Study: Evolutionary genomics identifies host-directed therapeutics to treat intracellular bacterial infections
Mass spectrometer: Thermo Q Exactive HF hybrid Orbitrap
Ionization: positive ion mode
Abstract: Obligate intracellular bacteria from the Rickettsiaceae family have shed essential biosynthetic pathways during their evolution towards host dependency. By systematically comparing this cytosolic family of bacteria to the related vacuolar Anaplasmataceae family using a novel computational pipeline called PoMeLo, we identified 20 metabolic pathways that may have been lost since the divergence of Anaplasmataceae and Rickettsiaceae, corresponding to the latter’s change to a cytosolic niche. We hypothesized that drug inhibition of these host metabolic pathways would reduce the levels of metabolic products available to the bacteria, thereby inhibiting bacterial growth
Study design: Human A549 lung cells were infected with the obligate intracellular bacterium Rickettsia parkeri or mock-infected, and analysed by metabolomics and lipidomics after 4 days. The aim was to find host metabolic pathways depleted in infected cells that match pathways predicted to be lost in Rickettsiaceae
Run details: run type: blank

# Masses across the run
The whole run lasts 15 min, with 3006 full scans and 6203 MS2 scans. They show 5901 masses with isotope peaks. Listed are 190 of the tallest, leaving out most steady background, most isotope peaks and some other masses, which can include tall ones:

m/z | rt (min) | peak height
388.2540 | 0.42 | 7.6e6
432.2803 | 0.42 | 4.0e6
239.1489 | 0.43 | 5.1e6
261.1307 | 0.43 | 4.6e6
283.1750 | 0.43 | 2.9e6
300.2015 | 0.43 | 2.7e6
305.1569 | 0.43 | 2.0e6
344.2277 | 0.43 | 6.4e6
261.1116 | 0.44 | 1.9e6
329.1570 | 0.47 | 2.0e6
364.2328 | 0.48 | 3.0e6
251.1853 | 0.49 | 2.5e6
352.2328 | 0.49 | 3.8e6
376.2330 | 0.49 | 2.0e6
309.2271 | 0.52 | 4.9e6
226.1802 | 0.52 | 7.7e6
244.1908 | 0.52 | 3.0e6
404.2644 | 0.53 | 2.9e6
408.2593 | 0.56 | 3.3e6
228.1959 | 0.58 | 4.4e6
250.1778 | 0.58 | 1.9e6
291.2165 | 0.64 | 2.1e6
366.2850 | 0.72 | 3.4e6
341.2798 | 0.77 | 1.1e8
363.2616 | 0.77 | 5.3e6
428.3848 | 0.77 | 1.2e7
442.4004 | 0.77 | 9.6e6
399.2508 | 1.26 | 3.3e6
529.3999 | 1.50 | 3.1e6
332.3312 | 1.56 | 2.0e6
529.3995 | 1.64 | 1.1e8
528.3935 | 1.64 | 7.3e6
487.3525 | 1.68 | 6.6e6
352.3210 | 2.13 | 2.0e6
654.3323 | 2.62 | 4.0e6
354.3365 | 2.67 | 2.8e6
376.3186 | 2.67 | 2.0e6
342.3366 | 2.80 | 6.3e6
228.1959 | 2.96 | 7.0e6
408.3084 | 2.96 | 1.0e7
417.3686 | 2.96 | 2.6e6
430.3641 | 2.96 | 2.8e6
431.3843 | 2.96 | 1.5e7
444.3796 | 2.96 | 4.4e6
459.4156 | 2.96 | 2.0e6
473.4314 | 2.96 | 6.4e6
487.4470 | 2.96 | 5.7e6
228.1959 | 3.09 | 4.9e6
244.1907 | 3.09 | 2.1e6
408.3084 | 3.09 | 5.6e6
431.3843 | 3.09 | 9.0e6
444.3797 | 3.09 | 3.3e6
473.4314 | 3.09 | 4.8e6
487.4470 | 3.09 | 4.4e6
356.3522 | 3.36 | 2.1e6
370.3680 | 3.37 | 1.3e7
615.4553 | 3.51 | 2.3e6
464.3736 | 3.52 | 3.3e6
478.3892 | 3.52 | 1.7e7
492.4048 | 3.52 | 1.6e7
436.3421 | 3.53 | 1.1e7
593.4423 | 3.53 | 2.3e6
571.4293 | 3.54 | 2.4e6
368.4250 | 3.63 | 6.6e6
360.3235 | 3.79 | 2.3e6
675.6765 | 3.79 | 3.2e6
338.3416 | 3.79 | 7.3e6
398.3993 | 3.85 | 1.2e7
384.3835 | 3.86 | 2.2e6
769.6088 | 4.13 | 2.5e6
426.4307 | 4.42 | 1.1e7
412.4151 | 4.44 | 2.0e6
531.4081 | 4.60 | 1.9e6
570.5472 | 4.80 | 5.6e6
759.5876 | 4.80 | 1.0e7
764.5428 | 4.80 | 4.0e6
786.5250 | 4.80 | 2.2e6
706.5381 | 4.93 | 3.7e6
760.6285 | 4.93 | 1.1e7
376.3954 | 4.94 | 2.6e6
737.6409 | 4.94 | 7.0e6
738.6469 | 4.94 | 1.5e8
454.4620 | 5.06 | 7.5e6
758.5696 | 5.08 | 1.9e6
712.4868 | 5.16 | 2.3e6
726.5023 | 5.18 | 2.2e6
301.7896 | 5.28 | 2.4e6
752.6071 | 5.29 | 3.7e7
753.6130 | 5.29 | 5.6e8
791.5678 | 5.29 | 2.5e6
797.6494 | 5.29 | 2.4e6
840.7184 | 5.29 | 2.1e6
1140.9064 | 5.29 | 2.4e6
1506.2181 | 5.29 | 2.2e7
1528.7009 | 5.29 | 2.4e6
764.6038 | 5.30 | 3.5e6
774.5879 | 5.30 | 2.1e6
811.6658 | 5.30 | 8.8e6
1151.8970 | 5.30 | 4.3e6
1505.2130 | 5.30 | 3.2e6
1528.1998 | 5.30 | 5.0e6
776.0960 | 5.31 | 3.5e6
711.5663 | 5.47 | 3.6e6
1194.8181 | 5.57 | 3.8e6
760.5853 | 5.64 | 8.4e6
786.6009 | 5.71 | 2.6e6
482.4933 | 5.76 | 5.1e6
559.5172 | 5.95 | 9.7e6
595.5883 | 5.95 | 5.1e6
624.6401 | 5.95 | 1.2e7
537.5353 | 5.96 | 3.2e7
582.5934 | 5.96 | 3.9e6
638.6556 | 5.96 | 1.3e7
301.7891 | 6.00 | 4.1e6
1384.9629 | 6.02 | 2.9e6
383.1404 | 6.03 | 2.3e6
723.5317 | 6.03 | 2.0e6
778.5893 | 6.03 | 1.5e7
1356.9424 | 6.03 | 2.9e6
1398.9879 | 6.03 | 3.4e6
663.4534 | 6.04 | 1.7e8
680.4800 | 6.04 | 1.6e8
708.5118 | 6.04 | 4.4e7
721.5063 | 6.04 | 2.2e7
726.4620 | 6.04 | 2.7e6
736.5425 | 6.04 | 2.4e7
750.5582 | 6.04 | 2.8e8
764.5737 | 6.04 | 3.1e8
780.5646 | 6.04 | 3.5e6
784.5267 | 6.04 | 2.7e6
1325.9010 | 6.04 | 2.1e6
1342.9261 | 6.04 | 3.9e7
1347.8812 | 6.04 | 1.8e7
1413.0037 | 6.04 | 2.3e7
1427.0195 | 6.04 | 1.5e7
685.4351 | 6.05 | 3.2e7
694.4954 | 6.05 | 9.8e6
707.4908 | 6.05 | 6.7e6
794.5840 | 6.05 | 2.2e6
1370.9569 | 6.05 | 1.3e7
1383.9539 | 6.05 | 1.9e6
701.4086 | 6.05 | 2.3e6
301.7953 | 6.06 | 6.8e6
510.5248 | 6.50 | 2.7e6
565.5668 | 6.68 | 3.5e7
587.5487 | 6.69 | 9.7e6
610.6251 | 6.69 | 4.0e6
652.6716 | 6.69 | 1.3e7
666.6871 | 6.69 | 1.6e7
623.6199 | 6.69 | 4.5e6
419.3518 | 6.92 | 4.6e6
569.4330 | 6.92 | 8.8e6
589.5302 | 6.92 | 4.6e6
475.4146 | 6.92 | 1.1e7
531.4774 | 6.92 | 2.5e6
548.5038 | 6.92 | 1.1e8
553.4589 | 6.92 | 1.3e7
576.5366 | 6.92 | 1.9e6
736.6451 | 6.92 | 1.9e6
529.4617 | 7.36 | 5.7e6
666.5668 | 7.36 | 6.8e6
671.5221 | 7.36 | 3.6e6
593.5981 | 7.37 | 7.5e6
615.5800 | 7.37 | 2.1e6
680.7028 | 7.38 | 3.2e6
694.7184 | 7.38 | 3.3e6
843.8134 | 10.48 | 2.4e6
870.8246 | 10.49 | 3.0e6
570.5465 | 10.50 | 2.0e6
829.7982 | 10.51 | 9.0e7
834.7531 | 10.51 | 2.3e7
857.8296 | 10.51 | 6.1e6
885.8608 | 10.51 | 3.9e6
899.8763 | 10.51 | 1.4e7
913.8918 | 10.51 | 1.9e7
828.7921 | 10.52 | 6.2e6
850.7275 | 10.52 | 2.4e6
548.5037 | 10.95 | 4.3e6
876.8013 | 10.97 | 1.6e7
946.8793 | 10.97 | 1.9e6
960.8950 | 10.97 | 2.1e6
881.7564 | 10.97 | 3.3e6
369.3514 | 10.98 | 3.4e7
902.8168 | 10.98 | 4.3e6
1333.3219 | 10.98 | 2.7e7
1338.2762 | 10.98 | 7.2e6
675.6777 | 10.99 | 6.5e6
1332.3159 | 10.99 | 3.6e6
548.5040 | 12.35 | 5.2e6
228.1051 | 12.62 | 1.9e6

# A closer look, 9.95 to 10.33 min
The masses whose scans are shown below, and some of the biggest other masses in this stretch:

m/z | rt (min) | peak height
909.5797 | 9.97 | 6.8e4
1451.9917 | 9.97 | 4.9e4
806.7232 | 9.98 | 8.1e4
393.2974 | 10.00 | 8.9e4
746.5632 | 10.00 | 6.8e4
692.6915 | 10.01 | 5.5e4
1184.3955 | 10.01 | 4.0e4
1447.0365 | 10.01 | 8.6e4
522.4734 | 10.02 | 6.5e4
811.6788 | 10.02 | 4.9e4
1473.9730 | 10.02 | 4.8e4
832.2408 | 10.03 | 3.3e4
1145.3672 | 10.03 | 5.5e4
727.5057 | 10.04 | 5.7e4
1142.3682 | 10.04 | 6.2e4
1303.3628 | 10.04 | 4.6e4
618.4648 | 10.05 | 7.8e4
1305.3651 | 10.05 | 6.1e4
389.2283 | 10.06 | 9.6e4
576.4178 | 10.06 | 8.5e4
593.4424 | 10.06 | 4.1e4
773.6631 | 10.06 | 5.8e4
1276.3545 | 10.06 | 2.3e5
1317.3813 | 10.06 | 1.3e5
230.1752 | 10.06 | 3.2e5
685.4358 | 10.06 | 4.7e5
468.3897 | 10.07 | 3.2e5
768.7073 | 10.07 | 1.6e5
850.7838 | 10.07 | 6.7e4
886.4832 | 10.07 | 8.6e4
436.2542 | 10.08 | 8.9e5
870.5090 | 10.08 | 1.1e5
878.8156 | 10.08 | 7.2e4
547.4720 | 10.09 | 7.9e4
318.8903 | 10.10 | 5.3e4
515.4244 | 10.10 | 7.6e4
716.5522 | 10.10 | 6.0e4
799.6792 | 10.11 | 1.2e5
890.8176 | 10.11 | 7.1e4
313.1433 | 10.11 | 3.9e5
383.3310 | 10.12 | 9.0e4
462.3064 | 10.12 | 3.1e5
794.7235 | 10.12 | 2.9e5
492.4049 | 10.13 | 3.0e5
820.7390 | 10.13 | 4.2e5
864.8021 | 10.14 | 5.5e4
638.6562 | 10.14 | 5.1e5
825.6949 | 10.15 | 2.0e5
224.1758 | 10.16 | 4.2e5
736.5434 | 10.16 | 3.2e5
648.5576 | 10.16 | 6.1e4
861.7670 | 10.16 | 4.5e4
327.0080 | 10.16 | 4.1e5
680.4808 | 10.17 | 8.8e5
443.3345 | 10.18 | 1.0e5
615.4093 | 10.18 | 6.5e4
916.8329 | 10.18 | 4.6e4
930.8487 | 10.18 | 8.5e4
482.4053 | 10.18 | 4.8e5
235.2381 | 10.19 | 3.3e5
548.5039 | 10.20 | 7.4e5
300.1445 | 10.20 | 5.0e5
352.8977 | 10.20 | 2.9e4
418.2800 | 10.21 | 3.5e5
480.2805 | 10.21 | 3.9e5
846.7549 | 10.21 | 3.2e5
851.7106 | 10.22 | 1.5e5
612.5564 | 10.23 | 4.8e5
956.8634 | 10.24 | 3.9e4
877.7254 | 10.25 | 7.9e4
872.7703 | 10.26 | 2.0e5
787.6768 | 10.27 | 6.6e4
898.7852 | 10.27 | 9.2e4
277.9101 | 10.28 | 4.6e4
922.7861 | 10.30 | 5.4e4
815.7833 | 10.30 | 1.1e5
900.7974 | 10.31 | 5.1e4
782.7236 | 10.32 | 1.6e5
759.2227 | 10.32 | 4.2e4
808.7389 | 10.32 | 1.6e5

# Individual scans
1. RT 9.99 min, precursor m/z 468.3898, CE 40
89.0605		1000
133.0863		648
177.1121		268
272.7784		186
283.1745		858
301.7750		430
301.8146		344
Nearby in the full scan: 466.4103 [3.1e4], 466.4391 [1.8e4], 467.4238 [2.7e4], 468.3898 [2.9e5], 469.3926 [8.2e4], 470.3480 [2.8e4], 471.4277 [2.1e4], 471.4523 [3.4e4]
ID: Ion formula probably C24H54NO7+. This scan alone may not settle the call.

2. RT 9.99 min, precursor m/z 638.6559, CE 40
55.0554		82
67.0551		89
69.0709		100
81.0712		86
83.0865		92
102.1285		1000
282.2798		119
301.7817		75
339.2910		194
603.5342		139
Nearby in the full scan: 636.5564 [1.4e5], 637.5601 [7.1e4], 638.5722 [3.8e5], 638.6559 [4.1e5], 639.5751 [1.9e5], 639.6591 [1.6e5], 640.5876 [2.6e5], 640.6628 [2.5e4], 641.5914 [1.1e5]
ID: By mass alone: 102.1285 C6H16N+, 83.0865 C6H11+, 67.0551 C5H7+. Tentative formulas, best first: C40H84N3O2+, score 0.32.

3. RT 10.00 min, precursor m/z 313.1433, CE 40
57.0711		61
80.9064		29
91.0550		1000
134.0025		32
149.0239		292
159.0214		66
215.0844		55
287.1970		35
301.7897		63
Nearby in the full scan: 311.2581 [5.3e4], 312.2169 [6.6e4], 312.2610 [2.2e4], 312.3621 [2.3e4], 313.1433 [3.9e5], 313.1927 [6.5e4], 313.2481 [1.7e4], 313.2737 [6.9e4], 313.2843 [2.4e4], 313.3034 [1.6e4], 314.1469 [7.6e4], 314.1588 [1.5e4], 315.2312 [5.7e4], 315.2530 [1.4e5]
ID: [M+H]+ of C19H20O4; probably Benzyl butyl phthalate, CCCCOC(=O)c1ccccc1C(=O)OCc1ccccc1 or a near isomer. Likely class: Benzene and substituted derivatives.
Assigned peaks: 149.0239 = C8H5O3+ loss of C11H16O; 91.0550 = C7H7+; 57.0711 = C4H9+

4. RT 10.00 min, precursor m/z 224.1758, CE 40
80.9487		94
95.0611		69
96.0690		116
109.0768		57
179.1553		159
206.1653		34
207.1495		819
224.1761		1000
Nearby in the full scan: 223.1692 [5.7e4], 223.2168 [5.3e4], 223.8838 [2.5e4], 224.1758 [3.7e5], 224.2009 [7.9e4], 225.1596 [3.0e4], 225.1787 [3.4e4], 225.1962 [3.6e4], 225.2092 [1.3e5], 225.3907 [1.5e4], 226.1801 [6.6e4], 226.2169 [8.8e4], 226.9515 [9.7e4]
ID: Ion formula C12H22N3O+; adduct and structure open.

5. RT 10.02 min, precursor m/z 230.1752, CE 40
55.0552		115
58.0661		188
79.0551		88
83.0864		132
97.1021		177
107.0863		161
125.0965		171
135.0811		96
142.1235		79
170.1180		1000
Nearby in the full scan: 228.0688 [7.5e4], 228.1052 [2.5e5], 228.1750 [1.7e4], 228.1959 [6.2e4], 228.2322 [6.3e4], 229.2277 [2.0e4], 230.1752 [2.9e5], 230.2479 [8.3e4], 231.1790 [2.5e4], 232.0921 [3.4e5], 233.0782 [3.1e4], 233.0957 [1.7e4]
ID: Likely formula C12H23NO3 ([M+H]+, ion C12H24NO3+). Likely class: Fatty Acyls.
Assigned peaks: 170.1180 = C9H16NO2+ loss of C3H8O; 142.1235 = C8H16NO+ loss of C4H8O2; 135.0811 = C9H11O+; 125.0965 = C8H13O+ loss of C4H11NO2; 107.0863 = C8H11+; 97.1021 = C7H13+ loss of C5H11NO3; 83.0864 = C6H11+ loss of C6H13NO3; 79.0551 = C6H7+; 58.0661 = C3H8N+ loss of C9H16O3; 55.0552 = C4H7+ loss of C8H17NO3

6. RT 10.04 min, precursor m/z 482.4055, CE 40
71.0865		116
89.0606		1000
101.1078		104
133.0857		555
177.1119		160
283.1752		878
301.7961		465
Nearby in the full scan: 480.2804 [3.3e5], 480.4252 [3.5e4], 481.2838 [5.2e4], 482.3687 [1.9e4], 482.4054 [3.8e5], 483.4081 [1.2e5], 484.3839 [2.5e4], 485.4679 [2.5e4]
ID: Ion formula probably C25H56NO7+. This spectrum alone may not be enough to confirm it.

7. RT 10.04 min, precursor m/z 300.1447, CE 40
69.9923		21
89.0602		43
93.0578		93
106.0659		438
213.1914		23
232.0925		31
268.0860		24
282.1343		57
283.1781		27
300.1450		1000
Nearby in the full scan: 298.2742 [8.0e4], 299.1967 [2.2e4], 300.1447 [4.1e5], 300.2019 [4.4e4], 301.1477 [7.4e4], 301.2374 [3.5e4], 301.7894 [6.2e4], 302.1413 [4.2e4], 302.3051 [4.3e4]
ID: Tentative formulas, best first: C14H22NO6+, score 0.71. If right, neutral C14H21NO6, [M+H]+. Assuming C14H22NO6+: assigned ions: 106.0659 C7H8N+, 89.0602 C4H9O2+, 69.9923 C2NO2+.

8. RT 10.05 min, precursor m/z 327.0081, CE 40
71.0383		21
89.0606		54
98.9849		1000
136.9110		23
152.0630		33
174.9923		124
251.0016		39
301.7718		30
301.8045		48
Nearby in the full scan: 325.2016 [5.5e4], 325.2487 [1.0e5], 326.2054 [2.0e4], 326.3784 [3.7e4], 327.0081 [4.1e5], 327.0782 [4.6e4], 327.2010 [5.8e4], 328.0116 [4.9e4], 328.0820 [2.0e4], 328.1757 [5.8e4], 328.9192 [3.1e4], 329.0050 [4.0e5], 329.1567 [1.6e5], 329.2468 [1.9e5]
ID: Ion formula C9H19Cl3O4P+; adduct and structure open.

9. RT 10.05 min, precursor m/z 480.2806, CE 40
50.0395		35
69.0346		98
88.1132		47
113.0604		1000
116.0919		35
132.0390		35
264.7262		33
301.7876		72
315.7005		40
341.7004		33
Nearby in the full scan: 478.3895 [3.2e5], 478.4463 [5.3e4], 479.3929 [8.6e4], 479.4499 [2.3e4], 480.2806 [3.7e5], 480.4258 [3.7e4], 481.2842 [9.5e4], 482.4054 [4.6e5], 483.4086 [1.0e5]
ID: [M+NH4]+ of C22H38O10; best candidate, uncertain: C=C(C)C(=O)OCCOCCOCCOCCOCCOCCOCCOC(=O)C(=C)C. Likely class: Carboxylic acids and derivatives.
Ranked candidates for C22H38O10 [M+NH4]+: C=C(C)C(=O)OCCOCCOCCOCCOCCOCCOCCOC(=O)C(=C)C, p=54%; not listed, p=46%
Assigned peaks: 113.0604 = C6H9O2+; 69.0346 = C4H5O+

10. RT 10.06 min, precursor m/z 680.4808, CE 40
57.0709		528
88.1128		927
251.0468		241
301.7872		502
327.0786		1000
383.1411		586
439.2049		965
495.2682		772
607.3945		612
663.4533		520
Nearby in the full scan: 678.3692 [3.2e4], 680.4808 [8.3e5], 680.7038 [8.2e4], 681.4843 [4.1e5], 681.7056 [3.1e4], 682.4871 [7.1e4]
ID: Ion formula probably C42H67NO4P+.
Assigned peaks: 607.3945 = C38H56O4P+ loss of C4H11N; 495.2682 = C30H40O4P+ loss of C12H27N; 439.2049 = C26H32O4P+; 57.0709 = C4H9+

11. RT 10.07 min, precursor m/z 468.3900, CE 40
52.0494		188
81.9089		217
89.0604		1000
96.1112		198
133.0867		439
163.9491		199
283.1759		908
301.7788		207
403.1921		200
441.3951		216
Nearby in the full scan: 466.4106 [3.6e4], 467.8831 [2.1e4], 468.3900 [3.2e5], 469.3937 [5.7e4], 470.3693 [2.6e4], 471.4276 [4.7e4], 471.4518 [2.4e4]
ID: Ion formula probably C24H54NO7+. This spectrum alone may not be enough to confirm it.
Assigned peaks: 283.1759 = C12H27O7+ loss of C12H27N

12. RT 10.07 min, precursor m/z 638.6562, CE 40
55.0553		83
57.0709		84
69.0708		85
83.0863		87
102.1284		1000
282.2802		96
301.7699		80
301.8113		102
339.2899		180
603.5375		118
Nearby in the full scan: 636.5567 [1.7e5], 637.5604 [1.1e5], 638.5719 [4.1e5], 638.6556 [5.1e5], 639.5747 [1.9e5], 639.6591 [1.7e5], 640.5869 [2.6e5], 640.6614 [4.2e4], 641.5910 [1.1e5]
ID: By mass alone: 102.1284 C6H16N+, 83.0863 C6H11+. Tentative formulas, best first: C40H84N3O2+, score 0.24.

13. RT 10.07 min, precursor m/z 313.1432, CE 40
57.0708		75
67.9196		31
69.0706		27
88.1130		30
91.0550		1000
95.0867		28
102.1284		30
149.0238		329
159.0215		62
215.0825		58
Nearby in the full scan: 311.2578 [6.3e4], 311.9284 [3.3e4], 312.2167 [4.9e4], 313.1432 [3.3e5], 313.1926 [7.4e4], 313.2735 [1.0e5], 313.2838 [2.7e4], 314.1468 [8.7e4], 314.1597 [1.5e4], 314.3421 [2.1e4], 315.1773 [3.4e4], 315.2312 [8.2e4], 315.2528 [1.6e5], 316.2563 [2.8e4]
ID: [M+H]+ of C19H20O4; probably Benzyl butyl phthalate, CCCCOC(=O)c1ccccc1C(=O)OCc1ccccc1 or a near isomer. Likely class: Benzene and substituted derivatives.
Assigned peaks: 149.0238 = C8H5O3+ loss of C11H16O; 91.0550 = C7H7+; 57.0708 = C4H9+

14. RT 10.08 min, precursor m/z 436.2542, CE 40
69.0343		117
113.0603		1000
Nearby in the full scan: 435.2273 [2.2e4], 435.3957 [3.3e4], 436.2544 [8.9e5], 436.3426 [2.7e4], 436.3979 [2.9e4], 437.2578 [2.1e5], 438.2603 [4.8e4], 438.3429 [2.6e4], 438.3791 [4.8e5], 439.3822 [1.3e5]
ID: [M+NH4]+ of C20H34O9; best candidate, uncertain: C=C(C)C(=O)OCCOCCOCCOCCOCCOCCOC(=O)C(=C)C. Likely class: Carboxylic acids and derivatives.
Ranked candidates for C20H34O9 [M+NH4]+: C=C(C)C(=O)OCCOCCOCCOCCOCCOCCOC(=O)C(=C)C, p=68%; not listed, p=32%
Assigned peaks: 113.0603 = C6H9O2+; 69.0343 = C4H5O+

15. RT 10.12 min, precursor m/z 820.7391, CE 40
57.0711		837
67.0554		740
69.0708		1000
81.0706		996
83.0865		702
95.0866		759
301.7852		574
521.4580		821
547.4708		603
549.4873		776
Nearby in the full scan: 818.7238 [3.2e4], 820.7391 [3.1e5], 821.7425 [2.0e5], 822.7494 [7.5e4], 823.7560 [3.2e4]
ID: Likely formula C51H94O6 ([M+NH4]+, ion C51H98NO6+). Likely class: Glycerolipids.
Assigned peaks: 95.0866 = C7H11+; 83.0865 = C6H11+; 81.0706 = C6H9+; 69.0708 = C5H9+; 67.0554 = C5H7+; 57.0711 = C4H9+

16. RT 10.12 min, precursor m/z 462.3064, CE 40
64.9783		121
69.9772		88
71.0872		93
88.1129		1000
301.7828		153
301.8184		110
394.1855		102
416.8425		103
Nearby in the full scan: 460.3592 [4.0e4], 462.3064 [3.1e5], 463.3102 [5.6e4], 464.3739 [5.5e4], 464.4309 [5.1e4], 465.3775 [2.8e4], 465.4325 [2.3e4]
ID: By mass alone: 88.1129 C5H14N+. Tentative formulas, best first: C23H44NO8+, score 0.11.

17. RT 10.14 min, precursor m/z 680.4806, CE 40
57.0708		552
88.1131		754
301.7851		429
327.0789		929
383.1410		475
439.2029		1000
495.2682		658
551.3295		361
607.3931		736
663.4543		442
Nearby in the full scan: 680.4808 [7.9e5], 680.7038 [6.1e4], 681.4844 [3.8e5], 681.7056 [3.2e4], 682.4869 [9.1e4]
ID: Ion formula probably C42H67NO4P+.

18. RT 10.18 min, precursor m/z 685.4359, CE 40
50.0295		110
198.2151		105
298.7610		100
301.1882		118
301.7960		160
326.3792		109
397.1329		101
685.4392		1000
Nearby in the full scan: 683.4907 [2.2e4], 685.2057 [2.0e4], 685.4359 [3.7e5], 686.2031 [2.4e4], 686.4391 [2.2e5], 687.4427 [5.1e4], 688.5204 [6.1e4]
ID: Ion formula C42H63NaO4P+; adduct and structure open. This ion alone may not settle the call.

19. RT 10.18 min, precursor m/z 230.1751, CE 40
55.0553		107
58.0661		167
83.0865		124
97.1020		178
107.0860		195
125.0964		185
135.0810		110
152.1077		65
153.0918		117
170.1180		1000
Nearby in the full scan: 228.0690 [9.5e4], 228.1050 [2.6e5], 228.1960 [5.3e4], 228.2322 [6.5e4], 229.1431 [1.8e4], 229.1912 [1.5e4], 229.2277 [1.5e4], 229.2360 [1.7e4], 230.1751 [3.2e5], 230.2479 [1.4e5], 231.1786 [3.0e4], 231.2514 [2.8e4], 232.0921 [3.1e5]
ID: Likely formula C12H23NO3 ([M+H]+, ion C12H24NO3+). Likely class: Fatty Acyls.
Assigned peaks: 170.1180 = C9H16NO2+ loss of C3H8O; 153.0918 = C9H13O2+; 152.1077 = C9H14NO+; 135.0810 = C9H11O+; 125.0964 = C8H13O+ loss of C4H11NO2; 107.0860 = C8H11+; 97.1020 = C7H13+ loss of C5H11NO3; 83.0865 = C6H11+ loss of C6H13NO3; 58.0661 = C3H8N+ loss of C9H16O3; 55.0553 = C4H7+ loss of C8H17NO3

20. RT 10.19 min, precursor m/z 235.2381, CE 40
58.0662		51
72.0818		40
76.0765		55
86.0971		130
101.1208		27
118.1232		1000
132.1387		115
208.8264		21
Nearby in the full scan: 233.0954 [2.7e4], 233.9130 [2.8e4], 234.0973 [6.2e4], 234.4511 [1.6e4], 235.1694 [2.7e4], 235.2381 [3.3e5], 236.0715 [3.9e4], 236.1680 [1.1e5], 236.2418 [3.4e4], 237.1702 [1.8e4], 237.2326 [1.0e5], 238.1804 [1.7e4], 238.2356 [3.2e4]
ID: Ion formula probably C12H31N2O2+.
Assigned peaks: 132.1387 = C7H18NO+ loss of C5H13NO; 118.1232 = C6H16NO+ loss of C6H15NO; 86.0971 = C5H12N+; 76.0765 = C3H10NO+ loss of C9H21NO; 72.0818 = C4H10N+; 58.0662 = C3H8N+

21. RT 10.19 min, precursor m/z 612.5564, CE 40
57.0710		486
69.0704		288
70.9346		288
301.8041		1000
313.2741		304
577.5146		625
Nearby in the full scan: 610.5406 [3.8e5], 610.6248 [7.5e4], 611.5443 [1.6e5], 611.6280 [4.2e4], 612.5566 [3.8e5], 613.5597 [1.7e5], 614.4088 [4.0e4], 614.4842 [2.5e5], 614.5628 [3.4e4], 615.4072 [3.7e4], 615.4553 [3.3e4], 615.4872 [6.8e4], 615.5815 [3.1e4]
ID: Ion formula C37H74NO5+; adduct and structure open.

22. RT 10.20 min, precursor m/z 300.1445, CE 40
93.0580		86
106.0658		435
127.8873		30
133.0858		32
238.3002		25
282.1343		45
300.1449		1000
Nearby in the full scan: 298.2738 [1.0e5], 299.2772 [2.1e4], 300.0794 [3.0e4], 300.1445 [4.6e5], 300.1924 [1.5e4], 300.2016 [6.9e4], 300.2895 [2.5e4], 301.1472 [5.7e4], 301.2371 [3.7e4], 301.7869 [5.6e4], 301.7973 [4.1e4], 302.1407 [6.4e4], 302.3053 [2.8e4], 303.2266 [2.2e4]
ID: Tentative formulas, best first: C14H22NO6+, score 0.77. If right, neutral C14H21NO6, [M+H]+. Assuming C14H22NO6+: fragment formulas: 133.0858 C6H13O3+, 106.0658 C7H8N+.

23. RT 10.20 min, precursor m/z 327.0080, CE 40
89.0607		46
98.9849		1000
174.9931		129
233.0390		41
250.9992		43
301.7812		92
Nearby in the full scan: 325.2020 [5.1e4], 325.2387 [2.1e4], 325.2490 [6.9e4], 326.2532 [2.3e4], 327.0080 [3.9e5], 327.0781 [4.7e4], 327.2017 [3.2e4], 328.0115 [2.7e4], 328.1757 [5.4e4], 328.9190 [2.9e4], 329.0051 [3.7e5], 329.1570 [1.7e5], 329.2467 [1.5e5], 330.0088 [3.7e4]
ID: Ion formula probably C9H19Cl3O4P+.

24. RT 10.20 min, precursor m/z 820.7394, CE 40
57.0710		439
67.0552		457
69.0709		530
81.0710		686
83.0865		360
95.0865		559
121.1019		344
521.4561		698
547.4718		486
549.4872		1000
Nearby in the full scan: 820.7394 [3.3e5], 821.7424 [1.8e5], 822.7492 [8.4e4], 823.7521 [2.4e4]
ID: Ion formula C51H98NO6+; adduct and structure open. Likely class: Glycerolipids.
Assigned peaks: 121.1019 = C9H13+; 95.0865 = C7H11+; 83.0865 = C6H11+; 81.0710 = C6H9+; 69.0709 = C5H9+; 67.0552 = C5H7+; 57.0710 = C4H9+

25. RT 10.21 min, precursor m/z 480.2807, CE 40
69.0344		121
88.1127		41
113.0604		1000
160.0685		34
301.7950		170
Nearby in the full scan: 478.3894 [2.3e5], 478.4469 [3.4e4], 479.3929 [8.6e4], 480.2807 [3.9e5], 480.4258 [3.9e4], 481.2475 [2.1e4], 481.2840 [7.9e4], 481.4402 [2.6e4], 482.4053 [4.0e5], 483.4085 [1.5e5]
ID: [M+NH4]+ of C22H38O10; best candidate, uncertain: C=C(C)C(=O)OCCOCCOCCOCCOCCOCCOCCOC(=O)C(=C)C. Likely class: Carboxylic acids and derivatives.
Ranked candidates for C22H38O10 [M+NH4]+: C=C(C)C(=O)OCCOCCOCCOCCOCCOCCOCCOC(=O)C(=C)C, p=54%; not listed, p=46%
Assigned peaks: 113.0604 = C6H9O2+; 69.0344 = C4H5O+

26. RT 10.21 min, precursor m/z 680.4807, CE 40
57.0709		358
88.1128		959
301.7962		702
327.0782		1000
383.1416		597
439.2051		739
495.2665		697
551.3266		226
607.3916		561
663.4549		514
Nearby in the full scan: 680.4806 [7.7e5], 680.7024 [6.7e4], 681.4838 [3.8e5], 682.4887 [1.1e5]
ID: Ion formula C42H67NO4P+; adduct and structure open. This ion alone may not settle the call.

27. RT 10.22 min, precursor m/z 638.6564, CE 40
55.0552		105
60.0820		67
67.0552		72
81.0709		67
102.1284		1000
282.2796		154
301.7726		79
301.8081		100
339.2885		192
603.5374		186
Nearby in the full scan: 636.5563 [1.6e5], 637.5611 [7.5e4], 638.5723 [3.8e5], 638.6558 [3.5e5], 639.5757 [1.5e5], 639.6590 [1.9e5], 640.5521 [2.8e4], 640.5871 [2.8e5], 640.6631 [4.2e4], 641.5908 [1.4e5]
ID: By mass alone: 102.1284 C6H16N+. The spectrum may be mixed.

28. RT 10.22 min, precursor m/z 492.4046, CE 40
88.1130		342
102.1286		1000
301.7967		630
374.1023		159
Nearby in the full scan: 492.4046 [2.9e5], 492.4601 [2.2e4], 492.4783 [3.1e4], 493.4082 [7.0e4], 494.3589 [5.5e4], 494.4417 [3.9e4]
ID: Ion formula probably C30H54NO4+.
Assigned peaks: 102.1286 = C6H16N+; 88.1130 = C5H14N+

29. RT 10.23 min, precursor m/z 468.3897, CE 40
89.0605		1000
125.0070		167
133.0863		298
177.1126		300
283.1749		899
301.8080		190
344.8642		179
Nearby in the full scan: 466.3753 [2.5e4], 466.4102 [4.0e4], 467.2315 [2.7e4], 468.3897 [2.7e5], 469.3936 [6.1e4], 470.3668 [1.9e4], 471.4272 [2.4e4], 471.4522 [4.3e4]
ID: Likely formula C24H50O7 ([M+NH4]+, ion C24H54NO7+). This scan alone may not settle the call.
Ranked candidates for C24H50O7 [M+NH4]+: Hexaethylene glycol monododecyl ether, CCCCCCCCCCCCOCCOCCOCCOCCOCCOCCO, p=10%; CCCCCCCCCCC(C)OCCOCCOCCOCCOCCOCCO (in silico), p=7%; CC(C)CC(C)CC(CC(C)C)OCCOCCOCCOCCOCCOCCO, p=3%; not listed, p=80%

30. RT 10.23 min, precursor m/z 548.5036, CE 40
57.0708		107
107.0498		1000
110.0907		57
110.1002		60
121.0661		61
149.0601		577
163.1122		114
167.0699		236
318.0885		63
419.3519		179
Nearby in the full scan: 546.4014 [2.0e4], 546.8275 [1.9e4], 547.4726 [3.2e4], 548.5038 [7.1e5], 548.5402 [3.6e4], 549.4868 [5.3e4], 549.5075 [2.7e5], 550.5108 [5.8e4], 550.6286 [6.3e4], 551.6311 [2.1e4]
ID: [M+NH4]+ of C35H62O3; probably Irganox 1076, CCCCCCCCCCCCCCCCCCOC(=O)CCc1cc(C(C)(C)C)c(O)c(C(C)(C)C)c1 or a near isomer. Likely class: Fatty Acyls. This scan alone may not settle the call.
Assigned peaks: 163.1122 = C11H15O+; 149.0601 = C9H9O2+; 121.0661 = C8H9O+; 107.0498 = C7H7O+; 57.0708 = C4H9+

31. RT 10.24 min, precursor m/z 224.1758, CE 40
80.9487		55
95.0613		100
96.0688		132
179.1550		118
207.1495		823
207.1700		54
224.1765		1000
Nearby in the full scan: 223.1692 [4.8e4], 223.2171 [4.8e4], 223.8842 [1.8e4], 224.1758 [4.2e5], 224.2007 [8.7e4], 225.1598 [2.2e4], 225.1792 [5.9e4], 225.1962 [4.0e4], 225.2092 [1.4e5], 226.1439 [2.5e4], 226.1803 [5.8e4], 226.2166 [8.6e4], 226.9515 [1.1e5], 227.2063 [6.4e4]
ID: Ion formula C12H22N3O+; adduct and structure open.

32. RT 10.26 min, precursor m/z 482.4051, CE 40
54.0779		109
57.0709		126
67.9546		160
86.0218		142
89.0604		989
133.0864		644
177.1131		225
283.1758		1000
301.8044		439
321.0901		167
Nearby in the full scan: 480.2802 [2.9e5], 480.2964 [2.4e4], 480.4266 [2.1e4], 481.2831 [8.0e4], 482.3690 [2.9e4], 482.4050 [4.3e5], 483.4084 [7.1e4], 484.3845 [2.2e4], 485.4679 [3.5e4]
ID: Ion formula C25H56NO7+; adduct and structure open.

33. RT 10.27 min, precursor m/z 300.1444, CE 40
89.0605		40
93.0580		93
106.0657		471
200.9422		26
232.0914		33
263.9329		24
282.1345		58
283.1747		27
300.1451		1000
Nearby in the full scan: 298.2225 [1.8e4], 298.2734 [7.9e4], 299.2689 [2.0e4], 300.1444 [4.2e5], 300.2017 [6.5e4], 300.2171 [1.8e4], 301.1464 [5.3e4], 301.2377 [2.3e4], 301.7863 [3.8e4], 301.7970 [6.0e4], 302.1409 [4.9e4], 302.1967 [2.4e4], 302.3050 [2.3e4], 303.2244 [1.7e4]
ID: Mass differences fit H2O to 282.1345. Tentative formulas, best first: C14H22NO6+, score 0.89. If right, neutral C14H21NO6, [M+H]+. Assuming C14H22NO6+: assigned product ions: 282.1345 C14H20NO5+, 106.0657 C7H8N+, 89.0605 C4H9O2+.

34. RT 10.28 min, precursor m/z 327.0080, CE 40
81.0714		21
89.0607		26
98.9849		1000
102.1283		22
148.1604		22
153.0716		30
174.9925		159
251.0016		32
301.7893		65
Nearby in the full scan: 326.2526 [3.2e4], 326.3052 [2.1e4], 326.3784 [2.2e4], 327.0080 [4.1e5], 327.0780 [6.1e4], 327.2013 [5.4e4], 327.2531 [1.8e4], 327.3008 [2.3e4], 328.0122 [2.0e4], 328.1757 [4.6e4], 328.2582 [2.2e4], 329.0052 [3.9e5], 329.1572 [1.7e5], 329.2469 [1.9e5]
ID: Ion formula probably C9H19Cl3O4P+.

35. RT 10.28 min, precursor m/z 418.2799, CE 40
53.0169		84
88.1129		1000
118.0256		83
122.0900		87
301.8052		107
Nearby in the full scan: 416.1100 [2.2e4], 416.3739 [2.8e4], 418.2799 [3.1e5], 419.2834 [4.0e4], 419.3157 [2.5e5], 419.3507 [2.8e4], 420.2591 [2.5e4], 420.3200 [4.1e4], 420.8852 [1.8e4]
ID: By mass alone: 88.1129 C5H14N+. Tentative formulas, best first: C21H40NO7+, score 0.49.

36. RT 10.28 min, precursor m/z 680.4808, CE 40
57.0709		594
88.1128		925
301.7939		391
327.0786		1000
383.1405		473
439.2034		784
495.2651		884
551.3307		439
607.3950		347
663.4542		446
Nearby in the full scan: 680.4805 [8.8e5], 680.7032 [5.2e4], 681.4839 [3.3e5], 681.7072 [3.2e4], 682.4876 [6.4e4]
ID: Ion formula C42H67NO4P+; adduct and structure open. This ion alone may not settle the call.

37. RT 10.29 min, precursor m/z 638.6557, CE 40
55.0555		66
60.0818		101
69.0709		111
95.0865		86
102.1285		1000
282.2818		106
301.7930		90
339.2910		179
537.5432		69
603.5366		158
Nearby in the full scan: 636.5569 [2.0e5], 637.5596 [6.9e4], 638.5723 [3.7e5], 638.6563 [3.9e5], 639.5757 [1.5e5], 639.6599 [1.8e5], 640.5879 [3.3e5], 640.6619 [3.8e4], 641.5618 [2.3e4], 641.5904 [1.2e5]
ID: By mass alone: 102.1285 C6H16N+, 95.0865 C7H11+. Tentative formulas, best first: C40H84N3O2+, score 0.20.

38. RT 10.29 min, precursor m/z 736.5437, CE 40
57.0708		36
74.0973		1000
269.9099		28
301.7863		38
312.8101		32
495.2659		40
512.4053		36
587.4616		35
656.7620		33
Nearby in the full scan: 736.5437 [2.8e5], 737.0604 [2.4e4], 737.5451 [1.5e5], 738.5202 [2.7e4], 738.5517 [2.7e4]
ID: By mass alone: 74.0973 C4H12N+. Tentative formulas, best first: C46H75NO4P+, score 0.08.

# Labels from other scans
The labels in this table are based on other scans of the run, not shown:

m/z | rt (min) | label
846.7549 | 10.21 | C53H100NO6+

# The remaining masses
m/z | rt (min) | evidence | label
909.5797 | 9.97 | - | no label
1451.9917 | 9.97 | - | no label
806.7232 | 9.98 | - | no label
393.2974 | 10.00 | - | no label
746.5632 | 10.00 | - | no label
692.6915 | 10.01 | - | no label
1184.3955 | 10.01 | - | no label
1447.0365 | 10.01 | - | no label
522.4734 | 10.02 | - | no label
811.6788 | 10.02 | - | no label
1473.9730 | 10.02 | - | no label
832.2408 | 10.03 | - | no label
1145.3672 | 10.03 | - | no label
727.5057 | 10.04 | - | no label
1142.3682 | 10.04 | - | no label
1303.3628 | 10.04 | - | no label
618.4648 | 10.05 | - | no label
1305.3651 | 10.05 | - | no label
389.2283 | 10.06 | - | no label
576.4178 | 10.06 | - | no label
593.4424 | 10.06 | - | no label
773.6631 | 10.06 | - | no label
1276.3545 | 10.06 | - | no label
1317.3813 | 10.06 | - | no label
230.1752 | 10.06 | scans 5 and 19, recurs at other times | probably C12H23NO3 [M+H]+ (perhaps background, or a peak's tail)
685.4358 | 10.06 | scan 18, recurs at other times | probably C42H63NaO4P+ (perhaps background, or a peak's tail)
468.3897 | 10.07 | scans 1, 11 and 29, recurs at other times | probably C24H50O7 [M+NH4]+ (perhaps background, or a peak's tail)
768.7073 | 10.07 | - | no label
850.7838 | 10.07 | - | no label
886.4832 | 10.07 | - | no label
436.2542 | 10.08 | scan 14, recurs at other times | tentatively C=C(C)C(=O)OCCOCCOCCOCCOCCOCCOC(=O)C(=C)C, C20H34O9 [M+NH4]+, usually a lab contaminant (perhaps background, or a peak's tail)
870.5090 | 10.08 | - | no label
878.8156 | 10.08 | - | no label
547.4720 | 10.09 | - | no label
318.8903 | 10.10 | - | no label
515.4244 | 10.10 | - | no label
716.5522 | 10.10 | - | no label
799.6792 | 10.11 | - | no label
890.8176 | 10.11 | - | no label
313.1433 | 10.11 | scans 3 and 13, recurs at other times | likely Benzyl butyl phthalate or an isomer, C19H20O4 [M+H]+, usually a lab contaminant (perhaps background, or a peak's tail)
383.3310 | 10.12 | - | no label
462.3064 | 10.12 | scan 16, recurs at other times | no label (perhaps background, or a peak's tail)
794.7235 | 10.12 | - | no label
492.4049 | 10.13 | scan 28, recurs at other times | tentatively C30H54NO4+ (perhaps background, or a peak's tail)
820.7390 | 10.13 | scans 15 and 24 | probably C51H94O6 [M+NH4]+
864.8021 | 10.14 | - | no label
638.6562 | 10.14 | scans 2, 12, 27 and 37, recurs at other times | no label (perhaps background, or a peak's tail)
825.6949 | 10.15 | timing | probably [M+Na]+ of the molecule that gives 820.7390 (C51H94O6)
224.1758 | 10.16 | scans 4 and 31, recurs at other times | probably C12H22N3O+ (perhaps background, or a peak's tail)
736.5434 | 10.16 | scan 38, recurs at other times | no label (perhaps background, or a peak's tail)
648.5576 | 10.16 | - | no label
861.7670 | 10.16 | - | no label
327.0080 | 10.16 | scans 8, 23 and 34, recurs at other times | probably C9H19Cl3O4P+ (perhaps background, or a peak's tail)
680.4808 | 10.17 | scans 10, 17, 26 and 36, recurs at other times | tentatively C42H67NO4P+ (perhaps background, or a peak's tail)
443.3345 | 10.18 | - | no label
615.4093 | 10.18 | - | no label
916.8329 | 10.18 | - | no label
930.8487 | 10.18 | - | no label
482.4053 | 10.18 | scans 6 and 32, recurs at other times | tentatively C25H56NO7+ (perhaps background, or a peak's tail)
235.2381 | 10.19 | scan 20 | tentatively C12H31N2O2+
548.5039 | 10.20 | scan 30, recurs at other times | likely Irganox 1076 or an isomer, C35H62O3 [M+NH4]+, usually a lab contaminant (perhaps background, or a peak's tail)
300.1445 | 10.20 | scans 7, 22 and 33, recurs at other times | no label (perhaps background, or a peak's tail)
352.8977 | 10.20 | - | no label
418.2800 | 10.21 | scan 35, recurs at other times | no label (perhaps background, or a peak's tail)
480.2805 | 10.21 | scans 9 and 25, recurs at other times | tentatively C=C(C)C(=O)OCCOCCOCCOCCOCCOCCOCCOC(=O)C(=C)C, C22H38O10 [M+NH4]+, usually a lab contaminant (perhaps background, or a peak's tail)
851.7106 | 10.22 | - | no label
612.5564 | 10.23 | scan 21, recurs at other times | probably C37H74NO5+ (perhaps background, or a peak's tail)
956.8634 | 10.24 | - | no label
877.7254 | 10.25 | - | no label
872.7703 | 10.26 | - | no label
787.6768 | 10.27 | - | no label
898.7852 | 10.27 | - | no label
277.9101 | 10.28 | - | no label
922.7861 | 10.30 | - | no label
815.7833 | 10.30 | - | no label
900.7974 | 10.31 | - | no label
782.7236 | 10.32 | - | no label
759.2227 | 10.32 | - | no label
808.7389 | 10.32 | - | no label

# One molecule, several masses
- At 10.13 min, 2 masses probably come from one molecule, C51H94O6: 820.7390 [M+NH4]+ and 825.6949 [M+Na]+.